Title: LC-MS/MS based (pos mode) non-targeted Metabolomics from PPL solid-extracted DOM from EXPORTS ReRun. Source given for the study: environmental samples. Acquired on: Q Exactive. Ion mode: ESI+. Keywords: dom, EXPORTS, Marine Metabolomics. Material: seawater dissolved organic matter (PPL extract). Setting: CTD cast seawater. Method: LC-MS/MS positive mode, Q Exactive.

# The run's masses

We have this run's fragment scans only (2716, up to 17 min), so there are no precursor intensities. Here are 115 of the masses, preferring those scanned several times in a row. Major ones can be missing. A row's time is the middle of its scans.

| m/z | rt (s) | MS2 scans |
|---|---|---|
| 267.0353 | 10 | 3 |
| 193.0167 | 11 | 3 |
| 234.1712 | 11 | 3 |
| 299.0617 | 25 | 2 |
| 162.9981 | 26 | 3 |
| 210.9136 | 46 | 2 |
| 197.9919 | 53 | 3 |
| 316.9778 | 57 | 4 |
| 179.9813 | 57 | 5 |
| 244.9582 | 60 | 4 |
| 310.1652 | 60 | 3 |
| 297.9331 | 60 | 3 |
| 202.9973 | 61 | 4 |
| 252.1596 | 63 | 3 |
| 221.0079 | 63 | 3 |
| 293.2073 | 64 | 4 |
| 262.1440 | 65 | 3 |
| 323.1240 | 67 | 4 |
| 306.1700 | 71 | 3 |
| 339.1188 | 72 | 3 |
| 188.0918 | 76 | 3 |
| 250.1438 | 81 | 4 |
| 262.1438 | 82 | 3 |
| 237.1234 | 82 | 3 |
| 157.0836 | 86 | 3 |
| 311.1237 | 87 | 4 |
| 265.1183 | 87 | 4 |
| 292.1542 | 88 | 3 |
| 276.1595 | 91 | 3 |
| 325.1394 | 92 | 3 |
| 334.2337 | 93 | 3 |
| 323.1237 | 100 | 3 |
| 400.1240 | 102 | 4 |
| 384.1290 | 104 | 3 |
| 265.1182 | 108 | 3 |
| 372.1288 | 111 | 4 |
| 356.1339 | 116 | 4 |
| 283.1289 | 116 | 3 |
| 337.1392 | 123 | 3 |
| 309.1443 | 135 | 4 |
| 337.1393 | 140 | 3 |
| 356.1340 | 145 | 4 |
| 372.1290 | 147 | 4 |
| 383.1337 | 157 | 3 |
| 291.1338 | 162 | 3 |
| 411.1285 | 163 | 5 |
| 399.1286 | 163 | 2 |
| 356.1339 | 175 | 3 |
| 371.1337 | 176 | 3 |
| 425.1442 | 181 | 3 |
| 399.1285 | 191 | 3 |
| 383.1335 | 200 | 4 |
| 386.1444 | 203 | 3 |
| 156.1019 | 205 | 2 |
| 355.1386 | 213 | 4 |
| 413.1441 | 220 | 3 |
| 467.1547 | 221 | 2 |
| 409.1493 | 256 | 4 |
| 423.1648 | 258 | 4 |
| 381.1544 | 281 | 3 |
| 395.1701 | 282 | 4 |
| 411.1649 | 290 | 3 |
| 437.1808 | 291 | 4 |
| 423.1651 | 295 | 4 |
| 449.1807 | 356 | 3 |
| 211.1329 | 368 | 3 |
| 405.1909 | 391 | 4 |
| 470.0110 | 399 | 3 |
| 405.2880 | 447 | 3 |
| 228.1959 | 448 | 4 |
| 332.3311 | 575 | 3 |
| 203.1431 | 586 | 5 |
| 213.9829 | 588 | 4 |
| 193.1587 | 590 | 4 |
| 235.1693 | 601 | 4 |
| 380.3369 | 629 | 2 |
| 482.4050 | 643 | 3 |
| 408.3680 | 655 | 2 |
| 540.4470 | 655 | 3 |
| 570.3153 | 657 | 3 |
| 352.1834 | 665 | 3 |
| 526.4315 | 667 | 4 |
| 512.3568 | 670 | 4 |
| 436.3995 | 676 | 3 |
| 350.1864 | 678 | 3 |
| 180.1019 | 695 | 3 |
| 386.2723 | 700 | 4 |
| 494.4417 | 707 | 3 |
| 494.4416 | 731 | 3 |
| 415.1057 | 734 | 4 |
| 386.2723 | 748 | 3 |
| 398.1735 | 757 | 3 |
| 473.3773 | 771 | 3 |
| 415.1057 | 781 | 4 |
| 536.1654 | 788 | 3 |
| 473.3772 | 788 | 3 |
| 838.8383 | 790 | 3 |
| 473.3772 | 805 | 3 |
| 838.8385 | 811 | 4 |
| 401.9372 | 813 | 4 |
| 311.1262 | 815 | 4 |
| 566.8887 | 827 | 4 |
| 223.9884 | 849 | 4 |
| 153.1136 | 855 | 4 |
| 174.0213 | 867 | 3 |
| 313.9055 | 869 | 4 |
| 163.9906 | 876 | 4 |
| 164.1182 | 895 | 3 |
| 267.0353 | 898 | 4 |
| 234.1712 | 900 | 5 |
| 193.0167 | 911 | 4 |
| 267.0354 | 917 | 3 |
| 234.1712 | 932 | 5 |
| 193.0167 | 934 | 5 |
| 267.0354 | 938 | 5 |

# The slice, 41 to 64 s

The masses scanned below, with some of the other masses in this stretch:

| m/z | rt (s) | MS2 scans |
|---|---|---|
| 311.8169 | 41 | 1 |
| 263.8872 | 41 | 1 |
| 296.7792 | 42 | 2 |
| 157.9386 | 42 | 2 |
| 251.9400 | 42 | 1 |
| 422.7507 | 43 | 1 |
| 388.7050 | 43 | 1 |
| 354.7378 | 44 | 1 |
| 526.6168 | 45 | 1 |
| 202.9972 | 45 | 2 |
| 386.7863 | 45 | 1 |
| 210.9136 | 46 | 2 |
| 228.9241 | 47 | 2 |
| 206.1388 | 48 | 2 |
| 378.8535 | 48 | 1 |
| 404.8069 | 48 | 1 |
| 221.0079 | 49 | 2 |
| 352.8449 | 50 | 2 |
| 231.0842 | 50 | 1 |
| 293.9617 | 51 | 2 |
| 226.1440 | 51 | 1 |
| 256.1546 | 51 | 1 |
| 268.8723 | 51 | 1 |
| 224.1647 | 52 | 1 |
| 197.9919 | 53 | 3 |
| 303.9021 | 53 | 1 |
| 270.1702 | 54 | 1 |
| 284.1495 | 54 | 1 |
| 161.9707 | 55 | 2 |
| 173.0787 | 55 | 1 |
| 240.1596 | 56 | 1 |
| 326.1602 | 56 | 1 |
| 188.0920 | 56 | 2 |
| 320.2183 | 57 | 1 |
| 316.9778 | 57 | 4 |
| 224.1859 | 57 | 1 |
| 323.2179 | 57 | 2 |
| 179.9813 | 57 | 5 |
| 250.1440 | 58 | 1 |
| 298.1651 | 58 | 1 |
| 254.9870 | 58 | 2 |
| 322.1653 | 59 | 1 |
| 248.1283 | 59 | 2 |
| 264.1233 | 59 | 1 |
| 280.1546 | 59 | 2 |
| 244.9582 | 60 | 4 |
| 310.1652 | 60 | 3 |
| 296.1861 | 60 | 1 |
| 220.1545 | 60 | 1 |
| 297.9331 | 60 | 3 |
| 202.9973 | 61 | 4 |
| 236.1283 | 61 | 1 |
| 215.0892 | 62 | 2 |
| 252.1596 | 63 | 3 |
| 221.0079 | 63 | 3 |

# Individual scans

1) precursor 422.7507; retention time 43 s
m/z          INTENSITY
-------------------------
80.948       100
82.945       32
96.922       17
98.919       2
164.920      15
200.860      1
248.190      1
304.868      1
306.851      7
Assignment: Reads as inorganic or metal-containing ion. (p = 0.80)

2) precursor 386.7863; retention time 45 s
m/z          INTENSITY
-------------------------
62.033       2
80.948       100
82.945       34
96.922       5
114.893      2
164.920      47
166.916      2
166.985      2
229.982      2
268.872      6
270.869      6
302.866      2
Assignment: Reads as inorganic or metal-containing ion. (p = 0.80)

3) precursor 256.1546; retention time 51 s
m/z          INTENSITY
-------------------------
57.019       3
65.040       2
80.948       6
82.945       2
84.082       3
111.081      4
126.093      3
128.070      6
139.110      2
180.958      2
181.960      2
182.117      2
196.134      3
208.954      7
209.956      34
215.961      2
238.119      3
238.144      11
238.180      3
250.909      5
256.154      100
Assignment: Ion formula probably C13H22NO4+. A better scan would help confirm this.

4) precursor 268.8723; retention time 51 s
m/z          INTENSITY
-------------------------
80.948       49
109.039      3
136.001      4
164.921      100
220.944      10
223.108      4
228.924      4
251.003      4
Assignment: Reads as inorganic or metal-containing ion. (p = 0.80)

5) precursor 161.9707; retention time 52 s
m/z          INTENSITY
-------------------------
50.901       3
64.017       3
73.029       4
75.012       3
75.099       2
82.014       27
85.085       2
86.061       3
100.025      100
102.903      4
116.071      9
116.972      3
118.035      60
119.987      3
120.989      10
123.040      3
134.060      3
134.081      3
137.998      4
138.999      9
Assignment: Losses from the precursor: SO3 to 82.014.

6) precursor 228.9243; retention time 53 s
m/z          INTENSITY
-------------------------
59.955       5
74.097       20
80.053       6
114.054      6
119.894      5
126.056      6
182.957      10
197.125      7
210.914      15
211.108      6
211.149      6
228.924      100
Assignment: Reads as inorganic or metal-containing ion. A better scan would help confirm this. (p = 0.78)

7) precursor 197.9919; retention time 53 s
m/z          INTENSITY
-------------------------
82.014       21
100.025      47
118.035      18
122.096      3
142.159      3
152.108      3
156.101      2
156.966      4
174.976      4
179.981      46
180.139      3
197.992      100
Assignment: Losses from the precursor: H2O to 179.981, SO3 to 118.035.

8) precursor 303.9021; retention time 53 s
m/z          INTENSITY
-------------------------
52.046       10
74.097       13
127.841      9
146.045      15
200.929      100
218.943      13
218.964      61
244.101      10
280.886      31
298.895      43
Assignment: Reads as inorganic or metal-containing ion. (p = 0.80)

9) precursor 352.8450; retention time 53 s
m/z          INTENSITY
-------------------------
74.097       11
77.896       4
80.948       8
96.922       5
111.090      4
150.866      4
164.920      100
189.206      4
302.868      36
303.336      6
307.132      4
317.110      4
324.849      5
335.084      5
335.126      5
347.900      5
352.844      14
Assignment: Reads as inorganic or metal-containing ion. (p = 0.80)

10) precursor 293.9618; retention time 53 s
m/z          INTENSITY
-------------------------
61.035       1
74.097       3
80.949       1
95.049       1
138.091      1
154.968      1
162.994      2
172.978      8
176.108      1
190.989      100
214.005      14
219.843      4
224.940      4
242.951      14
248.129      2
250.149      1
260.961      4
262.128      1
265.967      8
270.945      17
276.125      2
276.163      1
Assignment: Reads as inorganic or metal-containing ion. (p = 0.80)

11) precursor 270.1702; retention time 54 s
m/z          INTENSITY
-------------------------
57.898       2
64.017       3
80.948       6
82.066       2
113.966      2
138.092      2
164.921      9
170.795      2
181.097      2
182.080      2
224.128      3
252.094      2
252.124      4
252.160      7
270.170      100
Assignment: Ion formula probably C14H24NO4+. A better scan would help confirm this.

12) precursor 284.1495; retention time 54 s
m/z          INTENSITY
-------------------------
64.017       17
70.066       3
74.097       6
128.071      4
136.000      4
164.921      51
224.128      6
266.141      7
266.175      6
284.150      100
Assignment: Ion formula probably C14H22NO5+. This ion alone may not settle the call.

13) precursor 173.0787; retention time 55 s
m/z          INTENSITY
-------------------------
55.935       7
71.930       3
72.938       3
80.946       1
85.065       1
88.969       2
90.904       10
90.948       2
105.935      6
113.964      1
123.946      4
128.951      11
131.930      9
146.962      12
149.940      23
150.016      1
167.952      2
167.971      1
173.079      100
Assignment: Reads as inorganic or metal-containing ion. (p = 0.80)

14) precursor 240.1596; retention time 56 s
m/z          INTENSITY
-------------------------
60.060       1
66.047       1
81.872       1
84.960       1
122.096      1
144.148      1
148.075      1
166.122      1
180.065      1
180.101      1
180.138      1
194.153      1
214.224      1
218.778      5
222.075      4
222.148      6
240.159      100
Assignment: Ion formula C13H22NO3+; adduct and structure open.

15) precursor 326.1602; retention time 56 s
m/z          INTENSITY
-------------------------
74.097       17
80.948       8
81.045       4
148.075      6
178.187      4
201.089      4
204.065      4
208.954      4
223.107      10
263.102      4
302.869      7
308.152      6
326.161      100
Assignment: Fragments with one fitting formula: 81.045 C4H5N2+, 74.097 C4H12N+.

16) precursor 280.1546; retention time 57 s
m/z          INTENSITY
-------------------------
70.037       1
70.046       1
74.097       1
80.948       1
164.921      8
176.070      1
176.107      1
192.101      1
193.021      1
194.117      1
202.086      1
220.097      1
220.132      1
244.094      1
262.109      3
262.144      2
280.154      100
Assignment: Ion formula C15H22NO4+; adduct and structure open. A better scan would help confirm this.

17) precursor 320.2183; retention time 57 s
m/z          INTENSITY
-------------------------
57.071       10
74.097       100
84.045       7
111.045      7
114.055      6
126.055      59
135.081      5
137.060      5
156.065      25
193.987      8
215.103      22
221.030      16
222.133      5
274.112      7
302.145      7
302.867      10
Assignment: Fragments with one fitting formula: 126.055 C6H8NO2+, 114.055 C5H8NO2+, 111.045 C6H7O2+, 84.045 C4H6NO+, 74.097 C4H12N+. Formula candidates: C14H30N3O5+ 0.10.

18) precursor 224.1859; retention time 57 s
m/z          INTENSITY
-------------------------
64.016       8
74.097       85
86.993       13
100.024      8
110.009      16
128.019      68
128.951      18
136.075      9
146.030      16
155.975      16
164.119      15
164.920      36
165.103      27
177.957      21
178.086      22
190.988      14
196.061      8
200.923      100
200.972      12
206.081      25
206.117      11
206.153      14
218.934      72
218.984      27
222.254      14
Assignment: Fragments with one fitting formula: 164.119 C9H14N3+, 74.097 C4H12N+.

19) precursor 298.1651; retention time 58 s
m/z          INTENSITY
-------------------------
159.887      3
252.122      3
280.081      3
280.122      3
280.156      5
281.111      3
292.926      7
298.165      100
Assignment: Ion formula probably C15H24NO5+. This ion alone may not settle the call.

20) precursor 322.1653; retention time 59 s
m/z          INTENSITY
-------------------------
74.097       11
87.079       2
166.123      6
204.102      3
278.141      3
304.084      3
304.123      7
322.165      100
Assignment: Ion formula probably C17H24NO5+. A better scan would help confirm this. (p = 0.71).
Peak formulas, by exact mass:
  74.097: C4H12N+
  166.123: C10H16NO+
  204.102: C12H14NO2+
  322.165: precursor

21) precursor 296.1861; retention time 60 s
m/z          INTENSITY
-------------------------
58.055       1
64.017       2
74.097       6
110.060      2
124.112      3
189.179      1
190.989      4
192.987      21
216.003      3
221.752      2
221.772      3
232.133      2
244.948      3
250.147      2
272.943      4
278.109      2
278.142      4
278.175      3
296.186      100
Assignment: Ion formula probably C16H26NO4+. A better scan would help confirm this.

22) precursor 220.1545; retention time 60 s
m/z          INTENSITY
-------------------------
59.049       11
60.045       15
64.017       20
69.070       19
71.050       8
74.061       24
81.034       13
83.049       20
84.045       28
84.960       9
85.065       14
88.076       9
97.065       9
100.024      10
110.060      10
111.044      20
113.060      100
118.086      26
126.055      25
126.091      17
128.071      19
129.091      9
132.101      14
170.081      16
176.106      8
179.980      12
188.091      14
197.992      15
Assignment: Ion formula probably C10H22NO4+. A better scan would help confirm this. (p = 0.77).
Peak formulas, by exact mass:
  59.049: C3H7O+
  60.045: C2H6NO+
  69.070: C5H9+
  71.050: C4H7O+
  74.061: C3H8NO+
  81.034: C5H5O+
  83.049: C5H7O+
  84.045: C4H6NO+
  85.065: C5H9O+
  88.076: C4H10NO+
  97.065: C6H9O+
  110.060: C6H8NO+
  111.044: C6H7O2+
  113.060: C6H9O2+
  118.086: C5H12NO2+
  126.091: C7H12NO+
  129.091: C7H13O2+ (C3H9NO2 lost)

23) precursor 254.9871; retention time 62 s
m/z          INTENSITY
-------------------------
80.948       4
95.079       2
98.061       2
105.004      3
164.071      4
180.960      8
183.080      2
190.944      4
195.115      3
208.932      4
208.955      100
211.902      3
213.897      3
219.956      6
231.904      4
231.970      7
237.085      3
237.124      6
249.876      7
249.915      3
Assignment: Reads as inorganic or metal-containing ion. (p = 0.80)

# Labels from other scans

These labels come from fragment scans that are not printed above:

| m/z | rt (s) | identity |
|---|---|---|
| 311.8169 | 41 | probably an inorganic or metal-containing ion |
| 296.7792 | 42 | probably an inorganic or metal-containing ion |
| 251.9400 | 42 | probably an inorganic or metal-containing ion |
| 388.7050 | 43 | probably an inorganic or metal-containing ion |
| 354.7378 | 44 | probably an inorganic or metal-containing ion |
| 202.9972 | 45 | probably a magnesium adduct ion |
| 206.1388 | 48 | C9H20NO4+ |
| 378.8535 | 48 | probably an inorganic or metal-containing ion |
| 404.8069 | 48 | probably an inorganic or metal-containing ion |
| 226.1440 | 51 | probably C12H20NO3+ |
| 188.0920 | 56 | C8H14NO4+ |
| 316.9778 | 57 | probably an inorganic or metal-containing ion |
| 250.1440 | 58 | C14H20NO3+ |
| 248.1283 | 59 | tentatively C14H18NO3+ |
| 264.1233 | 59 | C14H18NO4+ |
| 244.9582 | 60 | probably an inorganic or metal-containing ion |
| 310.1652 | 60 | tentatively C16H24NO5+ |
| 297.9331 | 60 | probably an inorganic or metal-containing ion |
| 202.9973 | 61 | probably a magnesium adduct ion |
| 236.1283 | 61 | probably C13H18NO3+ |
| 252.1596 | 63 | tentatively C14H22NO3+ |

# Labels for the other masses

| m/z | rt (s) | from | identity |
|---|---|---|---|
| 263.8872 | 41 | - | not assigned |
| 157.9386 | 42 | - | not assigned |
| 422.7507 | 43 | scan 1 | probably an inorganic or metal-containing ion |
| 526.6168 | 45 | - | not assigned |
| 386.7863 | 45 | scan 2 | probably an inorganic or metal-containing ion |
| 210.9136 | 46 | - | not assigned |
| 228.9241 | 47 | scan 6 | probably an inorganic or metal-containing ion |
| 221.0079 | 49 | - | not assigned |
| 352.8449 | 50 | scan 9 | probably an inorganic or metal-containing ion |
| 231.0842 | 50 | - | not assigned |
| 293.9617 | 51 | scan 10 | probably an inorganic or metal-containing ion |
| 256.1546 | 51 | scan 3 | tentatively C13H22NO4+ |
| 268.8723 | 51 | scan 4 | probably an inorganic or metal-containing ion |
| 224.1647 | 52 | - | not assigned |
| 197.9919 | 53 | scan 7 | not assigned |
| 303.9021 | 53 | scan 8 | probably an inorganic or metal-containing ion |
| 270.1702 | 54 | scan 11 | tentatively C14H24NO4+ |
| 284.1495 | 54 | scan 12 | tentatively C14H22NO5+ |
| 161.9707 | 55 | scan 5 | not assigned |
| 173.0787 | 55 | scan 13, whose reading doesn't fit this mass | not assigned |
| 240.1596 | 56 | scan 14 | probably C13H22NO3+ |
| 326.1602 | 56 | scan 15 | not assigned |
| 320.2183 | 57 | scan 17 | not assigned |
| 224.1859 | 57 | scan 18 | not assigned |
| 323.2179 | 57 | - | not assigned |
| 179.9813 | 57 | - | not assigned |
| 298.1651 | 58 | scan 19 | tentatively C15H24NO5+ |
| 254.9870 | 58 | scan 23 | probably an inorganic or metal-containing ion |
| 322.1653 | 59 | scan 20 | tentatively C17H24NO5+ |
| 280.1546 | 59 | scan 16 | probably C15H22NO4+ |
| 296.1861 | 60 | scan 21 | tentatively C16H26NO4+ |
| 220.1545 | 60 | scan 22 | tentatively C10H22NO4+ |
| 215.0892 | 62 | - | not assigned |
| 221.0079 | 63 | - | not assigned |